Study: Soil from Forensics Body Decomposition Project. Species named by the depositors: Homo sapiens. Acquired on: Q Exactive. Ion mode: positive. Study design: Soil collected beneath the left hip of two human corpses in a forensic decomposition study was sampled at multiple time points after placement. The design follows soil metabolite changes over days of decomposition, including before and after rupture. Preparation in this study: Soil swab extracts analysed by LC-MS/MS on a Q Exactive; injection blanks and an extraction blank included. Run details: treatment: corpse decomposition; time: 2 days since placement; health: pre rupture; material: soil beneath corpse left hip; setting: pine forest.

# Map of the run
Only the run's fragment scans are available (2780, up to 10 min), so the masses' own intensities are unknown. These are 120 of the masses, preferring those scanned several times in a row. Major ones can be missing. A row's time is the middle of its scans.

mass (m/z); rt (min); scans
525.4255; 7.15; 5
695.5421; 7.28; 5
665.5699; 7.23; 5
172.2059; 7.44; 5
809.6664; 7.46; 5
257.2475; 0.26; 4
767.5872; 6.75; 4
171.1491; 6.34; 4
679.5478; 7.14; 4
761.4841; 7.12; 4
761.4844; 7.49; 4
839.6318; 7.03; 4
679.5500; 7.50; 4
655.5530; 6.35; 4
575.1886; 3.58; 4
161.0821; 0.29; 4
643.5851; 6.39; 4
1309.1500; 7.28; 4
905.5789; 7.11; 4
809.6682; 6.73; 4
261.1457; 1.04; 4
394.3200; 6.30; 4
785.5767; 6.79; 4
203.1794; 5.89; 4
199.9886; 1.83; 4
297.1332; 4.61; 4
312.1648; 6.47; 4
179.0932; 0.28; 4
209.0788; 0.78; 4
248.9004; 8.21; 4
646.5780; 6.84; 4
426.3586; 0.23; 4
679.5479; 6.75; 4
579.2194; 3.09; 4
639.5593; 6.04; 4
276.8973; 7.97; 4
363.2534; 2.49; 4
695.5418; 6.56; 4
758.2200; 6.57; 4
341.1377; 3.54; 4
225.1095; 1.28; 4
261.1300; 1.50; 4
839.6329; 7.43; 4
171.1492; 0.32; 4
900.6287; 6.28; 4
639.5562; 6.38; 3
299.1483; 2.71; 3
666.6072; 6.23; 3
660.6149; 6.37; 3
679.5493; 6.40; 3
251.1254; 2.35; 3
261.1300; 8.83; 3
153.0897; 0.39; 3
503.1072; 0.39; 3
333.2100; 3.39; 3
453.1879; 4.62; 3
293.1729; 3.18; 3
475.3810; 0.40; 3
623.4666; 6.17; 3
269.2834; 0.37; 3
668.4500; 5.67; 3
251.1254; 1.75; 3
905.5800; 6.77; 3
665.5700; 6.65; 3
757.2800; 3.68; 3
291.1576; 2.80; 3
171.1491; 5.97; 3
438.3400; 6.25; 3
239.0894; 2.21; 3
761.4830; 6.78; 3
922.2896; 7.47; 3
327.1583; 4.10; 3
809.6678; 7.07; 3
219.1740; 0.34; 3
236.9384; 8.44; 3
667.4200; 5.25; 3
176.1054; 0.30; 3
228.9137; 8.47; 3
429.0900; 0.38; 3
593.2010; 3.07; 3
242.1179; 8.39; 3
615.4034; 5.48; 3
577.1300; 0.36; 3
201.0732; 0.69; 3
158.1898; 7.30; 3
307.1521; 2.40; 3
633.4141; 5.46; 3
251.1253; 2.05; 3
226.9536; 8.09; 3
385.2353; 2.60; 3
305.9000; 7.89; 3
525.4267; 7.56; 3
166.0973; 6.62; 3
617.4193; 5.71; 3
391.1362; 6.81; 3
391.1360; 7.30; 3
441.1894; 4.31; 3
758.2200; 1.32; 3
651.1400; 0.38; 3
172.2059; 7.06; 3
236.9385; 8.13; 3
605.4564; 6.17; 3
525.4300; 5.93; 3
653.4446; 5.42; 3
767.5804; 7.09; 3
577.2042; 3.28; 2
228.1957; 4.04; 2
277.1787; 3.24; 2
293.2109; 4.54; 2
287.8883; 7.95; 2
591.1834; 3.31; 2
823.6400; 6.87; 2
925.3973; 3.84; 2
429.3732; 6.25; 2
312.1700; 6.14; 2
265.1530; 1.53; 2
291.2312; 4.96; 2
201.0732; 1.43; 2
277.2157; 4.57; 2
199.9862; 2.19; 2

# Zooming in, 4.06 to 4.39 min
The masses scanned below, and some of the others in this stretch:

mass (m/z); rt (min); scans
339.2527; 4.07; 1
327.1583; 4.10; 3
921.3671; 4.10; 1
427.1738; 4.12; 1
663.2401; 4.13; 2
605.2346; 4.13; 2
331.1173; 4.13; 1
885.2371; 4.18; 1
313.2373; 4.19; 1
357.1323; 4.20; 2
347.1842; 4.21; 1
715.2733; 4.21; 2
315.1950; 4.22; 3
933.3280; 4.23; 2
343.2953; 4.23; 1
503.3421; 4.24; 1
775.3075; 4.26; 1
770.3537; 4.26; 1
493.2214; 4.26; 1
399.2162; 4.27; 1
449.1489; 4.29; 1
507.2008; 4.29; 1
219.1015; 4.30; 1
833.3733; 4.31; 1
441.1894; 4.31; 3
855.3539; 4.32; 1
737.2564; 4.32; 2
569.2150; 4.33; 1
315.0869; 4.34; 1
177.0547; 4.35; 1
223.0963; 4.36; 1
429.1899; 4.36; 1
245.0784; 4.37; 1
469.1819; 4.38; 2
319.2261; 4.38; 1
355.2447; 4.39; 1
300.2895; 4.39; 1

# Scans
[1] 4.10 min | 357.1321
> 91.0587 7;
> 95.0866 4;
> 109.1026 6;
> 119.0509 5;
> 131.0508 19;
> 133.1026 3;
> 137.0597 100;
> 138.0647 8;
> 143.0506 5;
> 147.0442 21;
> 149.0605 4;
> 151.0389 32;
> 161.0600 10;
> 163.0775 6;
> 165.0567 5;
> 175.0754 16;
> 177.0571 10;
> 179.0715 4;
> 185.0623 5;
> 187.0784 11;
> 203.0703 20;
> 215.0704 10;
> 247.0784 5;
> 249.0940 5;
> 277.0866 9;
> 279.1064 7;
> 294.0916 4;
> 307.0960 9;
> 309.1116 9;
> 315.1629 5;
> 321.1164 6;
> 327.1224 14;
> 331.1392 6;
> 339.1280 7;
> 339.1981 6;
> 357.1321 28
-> Ion formula C20H21O6+; adduct and structure open. (p = 1.00).
Assigned peaks: 137.0597: C8H9O2+; 147.0442: C9H7O2+; 151.0389: C8H7O3+; 161.0600: C10H9O2+; 175.0754: C11H11O2+; 179.0715: C10H11O3+; 203.0703: C12H11O3+; 215.0704: C13H11O3+; 277.0866: C18H13O3+; 307.0960: C19H15O4+; 309.1116: C19H17O4+; 327.1224: C19H19O5+; 357.1321: precursor
Structure candidates, most likely first: Pluviatilol, COc1cc(C2OCC3C(c4ccc5c(c4)OCO5)OCC23)ccc1O as [M+H]+ (27%); 6-hydroxypinoresinol, COc1cc(C2OCC3C2COC3(O)c2ccc(O)c(OC)c2)ccc1O as [M+H-H2O]+ (23%); 4alpha-hydroxypinoresinol, COc1cc(C2OC(O)C3C(c4ccc(O)c(OC)c4)OCC23)ccc1O as [M+H-H2O]+ (9%); COc1cc(C2OCC3C2=COC3c2ccc(O)c(OC)c2)ccc1O as [M+H]+ (in silico) (4%); none of these (37%)

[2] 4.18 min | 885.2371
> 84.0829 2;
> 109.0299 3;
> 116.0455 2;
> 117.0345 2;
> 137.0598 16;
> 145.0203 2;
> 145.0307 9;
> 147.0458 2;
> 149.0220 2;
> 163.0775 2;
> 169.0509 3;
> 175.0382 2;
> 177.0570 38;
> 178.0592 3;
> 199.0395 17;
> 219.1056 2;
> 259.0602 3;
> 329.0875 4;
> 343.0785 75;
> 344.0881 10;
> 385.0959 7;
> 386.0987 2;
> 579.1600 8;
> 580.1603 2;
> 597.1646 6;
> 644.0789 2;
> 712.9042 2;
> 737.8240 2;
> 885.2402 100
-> Tentatively COc1cc(C=CC(=O)OCC2OC(COC(C)=O)(OC3OC(COC(C)=O)C(O)C(OC(C)=O)C3OC(C)=O)C(OC(=O)C=Cc3ccc(O)c(OC)c3)C2O)ccc1O or a related isomer (C40H46O21, [M+Na]+). (p = 0.53). Class: Carboxylic acids and derivatives.
Assigned peaks: 137.0598: C8H9O2+; 199.0395: C12H7O3+; 329.0875: C14H17O9+; 343.0785: C16H16NaO7+; 385.0959: C11H22NaO13+; 885.2402: precursor

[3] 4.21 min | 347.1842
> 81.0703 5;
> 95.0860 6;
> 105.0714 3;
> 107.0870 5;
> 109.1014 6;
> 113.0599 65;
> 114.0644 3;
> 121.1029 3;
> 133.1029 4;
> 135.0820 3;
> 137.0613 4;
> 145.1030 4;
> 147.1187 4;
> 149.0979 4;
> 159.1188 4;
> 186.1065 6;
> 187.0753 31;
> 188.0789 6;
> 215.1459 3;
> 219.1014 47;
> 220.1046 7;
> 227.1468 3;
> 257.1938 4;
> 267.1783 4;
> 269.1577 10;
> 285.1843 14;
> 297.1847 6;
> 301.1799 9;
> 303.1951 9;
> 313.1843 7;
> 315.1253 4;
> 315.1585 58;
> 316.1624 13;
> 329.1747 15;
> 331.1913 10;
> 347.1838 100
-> Ion formula C20H27O5+; adduct and structure open. (p = 1.00).
Assigned peaks: 81.0703: C6H9+; 95.0860: C7H11+; 109.1014: C8H13+; 113.0599: C6H9O2+; 187.0753: C12H11O2+; 219.1014: C13H15O3+; 285.1843: C19H25O2+; 301.1799: C19H25O3+; 303.1951: C19H27O3+; 315.1585: C19H23O4+; 329.1747: C20H25O4+; 347.1838: precursor

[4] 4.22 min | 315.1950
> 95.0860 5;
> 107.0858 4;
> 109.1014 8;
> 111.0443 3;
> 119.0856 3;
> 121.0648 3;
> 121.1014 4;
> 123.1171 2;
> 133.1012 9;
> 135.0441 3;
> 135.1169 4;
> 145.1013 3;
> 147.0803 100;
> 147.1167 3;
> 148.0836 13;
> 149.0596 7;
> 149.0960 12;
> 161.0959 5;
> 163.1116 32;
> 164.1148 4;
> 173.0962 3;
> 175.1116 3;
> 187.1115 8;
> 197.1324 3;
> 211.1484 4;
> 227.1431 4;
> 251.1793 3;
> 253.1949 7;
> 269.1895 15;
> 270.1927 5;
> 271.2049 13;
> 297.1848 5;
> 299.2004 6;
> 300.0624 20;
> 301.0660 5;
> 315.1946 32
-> Ion formula C20H27O3+; adduct and structure open. (p = 1.00).
Assigned peaks: 95.0860: C7H11+; 109.1014: C8H13+; 133.1012: C10H13+; 135.1169: C10H15+; 147.0803: C10H11O+; 149.0596: C9H9O2+; 149.0960: C10H13O+; 161.0959: C11H13O+; 163.1116: C11H15O+; 187.1115: C13H15O+; 211.1484: C16H19+; 253.1949: C19H25+; 269.1895: C19H25O+; 271.2049: C19H27O+; 297.1848: C20H25O2+; 315.1946: precursor

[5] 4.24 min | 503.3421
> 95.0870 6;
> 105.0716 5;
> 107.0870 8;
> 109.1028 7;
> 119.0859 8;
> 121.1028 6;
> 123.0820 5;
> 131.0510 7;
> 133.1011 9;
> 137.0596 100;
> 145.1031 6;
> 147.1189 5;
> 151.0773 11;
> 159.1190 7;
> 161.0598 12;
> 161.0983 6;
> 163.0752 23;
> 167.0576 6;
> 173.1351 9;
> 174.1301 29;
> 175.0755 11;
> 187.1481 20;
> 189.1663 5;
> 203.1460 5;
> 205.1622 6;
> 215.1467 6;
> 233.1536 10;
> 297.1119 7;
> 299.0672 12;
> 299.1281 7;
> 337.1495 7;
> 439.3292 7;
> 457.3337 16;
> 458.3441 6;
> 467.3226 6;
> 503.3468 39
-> Low-mass fragments fit 133.1011 C10H13+, 119.0859 C9H11+.

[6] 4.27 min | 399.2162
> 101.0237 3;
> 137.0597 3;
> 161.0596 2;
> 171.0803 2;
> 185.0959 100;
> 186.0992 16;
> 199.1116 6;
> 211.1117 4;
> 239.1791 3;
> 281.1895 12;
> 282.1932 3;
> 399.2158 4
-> C24H31O5+; most likely C24H30O5 as [M+H]+. No structure assigned. (p = 0.73).
Assigned peaks: 185.0959: C13H13O+; 199.1116: C14H15O+; 281.1895: C20H25O+; 399.2158: precursor
Structure candidates, most likely first: C=C(C)c1ccc2c(c1)C(=O)CC1C(C)(COC(=O)CCC(=O)O)CCCC21C as [M+H]+ (in silico) (11%); Abiesadine r, CC(C)(O)c1ccc2c(c1)C(=O)CC1C(C)(COC(=O)CCC(=O)O)CCCC21C as [M+H-H2O]+ (10%); CC(=O)c1ccc2c(c1)C=CC1C(C)(CCOC(=O)CCC(=O)O)CCCC21C as [M+H]+ (in silico) (3%); none of these (76%)

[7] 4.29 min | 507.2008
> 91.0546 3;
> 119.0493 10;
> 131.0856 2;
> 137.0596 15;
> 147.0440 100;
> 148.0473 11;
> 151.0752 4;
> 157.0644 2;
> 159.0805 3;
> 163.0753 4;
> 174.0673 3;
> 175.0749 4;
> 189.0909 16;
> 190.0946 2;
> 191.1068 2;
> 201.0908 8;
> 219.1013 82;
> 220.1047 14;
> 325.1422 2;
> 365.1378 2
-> Putatively Lariciresinol p-coumarate (C29H30O8, [M+H]+): COc1cc(CC2COC(c3ccc(O)c(OC)c3)C2COC(=O)C=Cc2ccc(O)cc2)ccc1O Stereochemistry is not determined.
Assigned peaks: 91.0546: C7H7+ benzyl/tropylium; 119.0493: C8H7O+ (piece *C=Cc1ccc(O)cc1); 131.0856: C10H11+; 137.0596: C8H9O2+ (piece *Cc1ccc(O)c(OC)c1); 147.0440: C9H7O2+ coumaroyl acylium; 151.0752: C9H11O2+; 157.0644: C11H9O+; 159.0805: C11H11O+; 163.0753: C10H11O2+; 189.0909: C12H13O2+; 201.0908: C13H13O2+; 219.1013: C13H15O3+; 365.1378: C22H21O5+

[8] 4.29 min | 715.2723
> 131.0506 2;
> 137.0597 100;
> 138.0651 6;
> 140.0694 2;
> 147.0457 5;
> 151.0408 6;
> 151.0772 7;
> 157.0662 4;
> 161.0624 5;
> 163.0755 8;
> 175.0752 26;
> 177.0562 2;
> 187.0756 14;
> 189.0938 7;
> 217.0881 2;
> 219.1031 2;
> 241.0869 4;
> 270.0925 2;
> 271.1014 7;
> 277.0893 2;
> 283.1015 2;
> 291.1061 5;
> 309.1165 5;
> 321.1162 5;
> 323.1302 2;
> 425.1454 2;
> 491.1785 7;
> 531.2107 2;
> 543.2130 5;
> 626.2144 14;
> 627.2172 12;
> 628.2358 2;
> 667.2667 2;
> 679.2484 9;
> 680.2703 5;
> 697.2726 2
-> C40H43O12+; most likely C40H42O12 as [M+H]+. No structure assigned. A better scan would help confirm this. (p = 0.76).
Assigned peaks: 137.0597: C8H9O2+; 163.0755: C10H11O2+; 175.0752: C11H11O2+; 187.0756: C12H11O2+; 626.2144: C36H34O10+•
Structure candidates for C40H42O12 [M+H]+, most likely first: COc1cc(C2OCC3C(c4cc(OC)c(O)c(-c5cc(C6OCC7C(c8ccc(O)c(OC)c8)OCC67)cc(OC)c5O)c4)OCC23)ccc1O (35%); none of these (65%)

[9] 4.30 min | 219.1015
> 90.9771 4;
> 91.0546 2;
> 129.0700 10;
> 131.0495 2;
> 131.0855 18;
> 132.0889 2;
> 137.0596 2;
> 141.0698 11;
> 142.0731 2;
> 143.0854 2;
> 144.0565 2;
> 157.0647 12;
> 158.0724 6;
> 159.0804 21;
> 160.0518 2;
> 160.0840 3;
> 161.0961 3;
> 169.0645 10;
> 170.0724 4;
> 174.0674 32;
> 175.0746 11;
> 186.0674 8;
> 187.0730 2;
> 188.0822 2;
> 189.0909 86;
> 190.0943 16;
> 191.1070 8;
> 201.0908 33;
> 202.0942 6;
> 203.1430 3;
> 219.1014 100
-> Ion formula C13H15O3+; adduct and structure open. (p = 1.00).
Assigned peaks: 129.0700: C10H9+; 131.0855: C10H11+; 141.0698: C11H9+; 157.0647: C11H9O+; 159.0804: C11H11O+; 169.0645: C12H9O+; 174.0674: C11H10O2+•; 175.0746: C11H11O2+; 189.0909: C12H13O2+; 191.1070: C12H15O2+; 201.0908: C13H13O2+; 219.1014: precursor

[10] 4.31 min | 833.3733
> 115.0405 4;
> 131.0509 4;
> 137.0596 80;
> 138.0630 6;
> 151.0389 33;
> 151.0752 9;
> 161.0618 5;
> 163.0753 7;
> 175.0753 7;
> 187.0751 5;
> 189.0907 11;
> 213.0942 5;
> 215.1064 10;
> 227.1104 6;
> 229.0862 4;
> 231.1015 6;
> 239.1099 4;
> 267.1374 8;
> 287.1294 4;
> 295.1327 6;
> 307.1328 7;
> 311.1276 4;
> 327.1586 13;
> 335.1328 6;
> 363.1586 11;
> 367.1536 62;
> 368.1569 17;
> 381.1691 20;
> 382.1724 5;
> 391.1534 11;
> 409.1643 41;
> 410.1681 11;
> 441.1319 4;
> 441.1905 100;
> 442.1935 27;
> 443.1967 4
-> Tentative composition C46H57O14+. (p = 0.57).
Assigned peaks: 137.0596: C8H9O2+; 151.0389: C8H7O3+; 151.0752: C9H11O2+; 163.0753: C10H11O2+; 175.0753: C11H11O2+; 187.0751: C12H11O2+; 189.0907: C12H13O2+; 215.1064: C14H15O2+; 229.0862: C14H13O3+; 231.1015: C14H15O3+; 267.1374: C18H19O2+; 295.1327: C19H19O3+; 307.1328: C20H19O3+; 311.1276: C19H19O4+; 327.1586: C20H23O4+; 335.1328: C14H23O9+; 363.1586: C23H23O4+; 367.1536: C22H23O5+; 381.1691: C23H25O5+; 391.1534: C24H23O5+; 409.1643: C24H25O6+; 441.1905: C25H29O7+

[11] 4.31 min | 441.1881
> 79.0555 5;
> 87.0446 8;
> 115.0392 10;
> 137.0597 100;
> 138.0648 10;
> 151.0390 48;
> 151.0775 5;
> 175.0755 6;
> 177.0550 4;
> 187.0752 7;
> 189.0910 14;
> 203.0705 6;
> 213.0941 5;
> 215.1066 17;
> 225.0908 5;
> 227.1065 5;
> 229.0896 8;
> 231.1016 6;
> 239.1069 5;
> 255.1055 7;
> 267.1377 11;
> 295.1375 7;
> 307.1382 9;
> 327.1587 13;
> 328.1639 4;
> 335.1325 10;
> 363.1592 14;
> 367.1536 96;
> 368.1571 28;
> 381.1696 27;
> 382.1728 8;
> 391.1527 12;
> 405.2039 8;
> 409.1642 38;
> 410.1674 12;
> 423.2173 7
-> Mass differences fit CH4O to 409.1642. Low-mass fragments fit 115.0392 C5H7O3+, 87.0446 C4H7O2+.

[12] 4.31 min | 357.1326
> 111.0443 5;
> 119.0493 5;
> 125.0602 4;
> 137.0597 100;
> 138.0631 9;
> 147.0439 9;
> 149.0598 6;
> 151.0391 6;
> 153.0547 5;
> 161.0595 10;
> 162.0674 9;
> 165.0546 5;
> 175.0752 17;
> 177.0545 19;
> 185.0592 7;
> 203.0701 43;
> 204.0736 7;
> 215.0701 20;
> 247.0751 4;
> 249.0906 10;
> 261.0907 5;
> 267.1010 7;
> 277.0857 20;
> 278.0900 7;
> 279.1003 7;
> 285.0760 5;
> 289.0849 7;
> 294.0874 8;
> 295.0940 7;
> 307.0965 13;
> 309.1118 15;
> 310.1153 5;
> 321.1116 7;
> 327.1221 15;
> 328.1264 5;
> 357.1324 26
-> Ion formula C20H21O6+; adduct and structure open. (p = 1.00).
Assigned peaks: 111.0443: C6H7O2+; 119.0493: C8H7O+; 125.0602: C7H9O2+; 137.0597: C8H9O2+; 147.0439: C9H7O2+; 149.0598: C9H9O2+; 151.0391: C8H7O3+; 153.0547: C8H9O3+; 161.0595: C10H9O2+; 165.0546: C9H9O3+; 175.0752: C11H11O2+; 177.0545: C10H9O3+; 185.0592: C12H9O2+; 203.0701: C12H11O3+; 215.0701: C13H11O3+; 247.0751: C17H11O2+; 249.0906: C17H13O2+; 261.0907: C18H13O2+; 267.1010: C17H15O3+; 277.0857: C18H13O3+; 285.0760: C16H13O5+; 289.0849: C19H13O3+; 307.0965: C19H15O4+; 309.1118: C19H17O4+; 321.1116: C20H17O4+; 327.1221: C19H19O5+; 357.1324: precursor
Structure candidates, most likely first: Balanophonin, COc1cc(C2Oc3c(OC)cc(C=CC=O)cc3C2CO)ccc1O as [M+H]+ (17%); Erythro-Guaiacylglycerol-beta-coniferyl aldehyde ether, COc1cc(C(O)C(CO)Oc2ccc(C=CC=O)cc2OC)ccc1O as [M+H-H2O]+ (4%); Pluviatilol, COc1cc(C2OCC3C(c4ccc5c(c4)OCO5)OCC23)ccc1O as [M+H]+ (3%); none of these (76%)

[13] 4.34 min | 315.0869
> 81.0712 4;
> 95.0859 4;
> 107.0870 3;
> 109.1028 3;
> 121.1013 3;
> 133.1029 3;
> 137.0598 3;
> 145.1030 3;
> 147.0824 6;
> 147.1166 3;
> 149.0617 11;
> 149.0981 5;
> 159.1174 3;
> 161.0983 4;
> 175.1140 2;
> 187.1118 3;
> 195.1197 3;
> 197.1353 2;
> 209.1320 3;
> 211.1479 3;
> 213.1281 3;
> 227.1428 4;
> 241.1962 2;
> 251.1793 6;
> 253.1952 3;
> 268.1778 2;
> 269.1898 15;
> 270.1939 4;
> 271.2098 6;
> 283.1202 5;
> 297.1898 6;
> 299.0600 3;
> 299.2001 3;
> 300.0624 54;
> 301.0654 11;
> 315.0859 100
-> Low-mass fragments fit 95.0859 C7H11+.

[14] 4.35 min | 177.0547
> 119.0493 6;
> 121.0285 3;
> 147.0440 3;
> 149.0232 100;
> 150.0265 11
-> Ion formula C10H9O3+; adduct and structure open. May be an in-source fragment. (p = 0.96).
Assigned peaks: 119.0493: C8H7O+; 149.0232: C8H5O3+

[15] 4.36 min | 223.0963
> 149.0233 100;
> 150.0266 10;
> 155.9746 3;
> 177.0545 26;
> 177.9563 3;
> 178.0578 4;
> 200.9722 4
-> C12H14O4, seen as [M+H]+; assigned to Diethyl phthalate, CCOC(=O)c1ccccc1C(=O)OCC. (p = 0.92).
Assigned peaks: 149.0233: C8H5O3+; 177.0545: C10H9O3+
Structure candidates for C12H14O4 [M+H]+, most likely first: Diethyl phthalate, CCOC(=O)c1ccccc1C(=O)OCC (92%); none of these (8%)

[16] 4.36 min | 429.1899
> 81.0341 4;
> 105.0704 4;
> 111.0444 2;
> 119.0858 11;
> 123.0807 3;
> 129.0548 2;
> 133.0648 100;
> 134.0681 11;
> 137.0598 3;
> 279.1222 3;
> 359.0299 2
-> Tentative composition C24H29O7+. (p = 0.88).
Assigned peaks: 81.0341: C5H5O+; 105.0704: C8H9+; 119.0858: C9H11+; 133.0648: C9H9O+

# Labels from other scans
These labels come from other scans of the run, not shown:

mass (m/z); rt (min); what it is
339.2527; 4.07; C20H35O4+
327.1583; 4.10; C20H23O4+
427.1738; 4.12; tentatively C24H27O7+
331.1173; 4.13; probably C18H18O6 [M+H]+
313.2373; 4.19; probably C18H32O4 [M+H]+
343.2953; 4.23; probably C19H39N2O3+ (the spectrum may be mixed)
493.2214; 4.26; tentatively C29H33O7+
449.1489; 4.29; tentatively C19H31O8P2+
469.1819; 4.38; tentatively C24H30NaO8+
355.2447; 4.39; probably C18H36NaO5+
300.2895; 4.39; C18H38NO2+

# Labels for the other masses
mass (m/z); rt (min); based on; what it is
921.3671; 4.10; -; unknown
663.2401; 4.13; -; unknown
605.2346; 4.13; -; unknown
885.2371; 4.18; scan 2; tentatively COc1cc(C=CC(=O)OCC2OC(COC(C)=O)(OC3OC(COC(C)=O)C(O)C(OC(C)=O)C3OC(C)=O)C(OC(=O)C=Cc3ccc(O)c(OC)c3)C2O)ccc1O or an isomer, C40H46O21 [M+Na]+
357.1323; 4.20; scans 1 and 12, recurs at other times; C20H21O6+ (perhaps background, or a peak's tail)
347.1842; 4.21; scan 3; C20H27O5+
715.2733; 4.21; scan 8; probably C40H42O12 [M+H]+
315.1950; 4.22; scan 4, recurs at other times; C20H27O3+ (perhaps background, or a peak's tail)
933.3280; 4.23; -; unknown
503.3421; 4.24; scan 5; unknown
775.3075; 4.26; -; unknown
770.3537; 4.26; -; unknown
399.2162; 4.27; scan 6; probably C24H30O5 [M+H]+
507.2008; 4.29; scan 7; putatively Lariciresinol p-coumarate, C29H30O8 [M+H]+
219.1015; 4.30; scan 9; C13H15O3+
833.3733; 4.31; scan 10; tentatively C46H57O14+
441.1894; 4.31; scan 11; unknown
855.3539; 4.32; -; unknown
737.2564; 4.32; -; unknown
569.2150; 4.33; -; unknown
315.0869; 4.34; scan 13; unknown
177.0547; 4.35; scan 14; C10H9O3+
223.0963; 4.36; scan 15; Diethyl phthalate, C12H14O4 [M+H]+, usually a lab contaminant
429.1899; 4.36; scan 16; tentatively C24H29O7+
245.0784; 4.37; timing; probably [M+Na]+ of the molecule that gives 223.0963 (Diethyl phthalate), usually a lab contaminant
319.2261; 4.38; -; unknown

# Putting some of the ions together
- At 4.36 min, 2 masses probably come from one molecule, Diethyl phthalate (C12H14O4), usually a lab contaminant: 223.0963 [M+H]+ and 245.0784 [M+Na]+.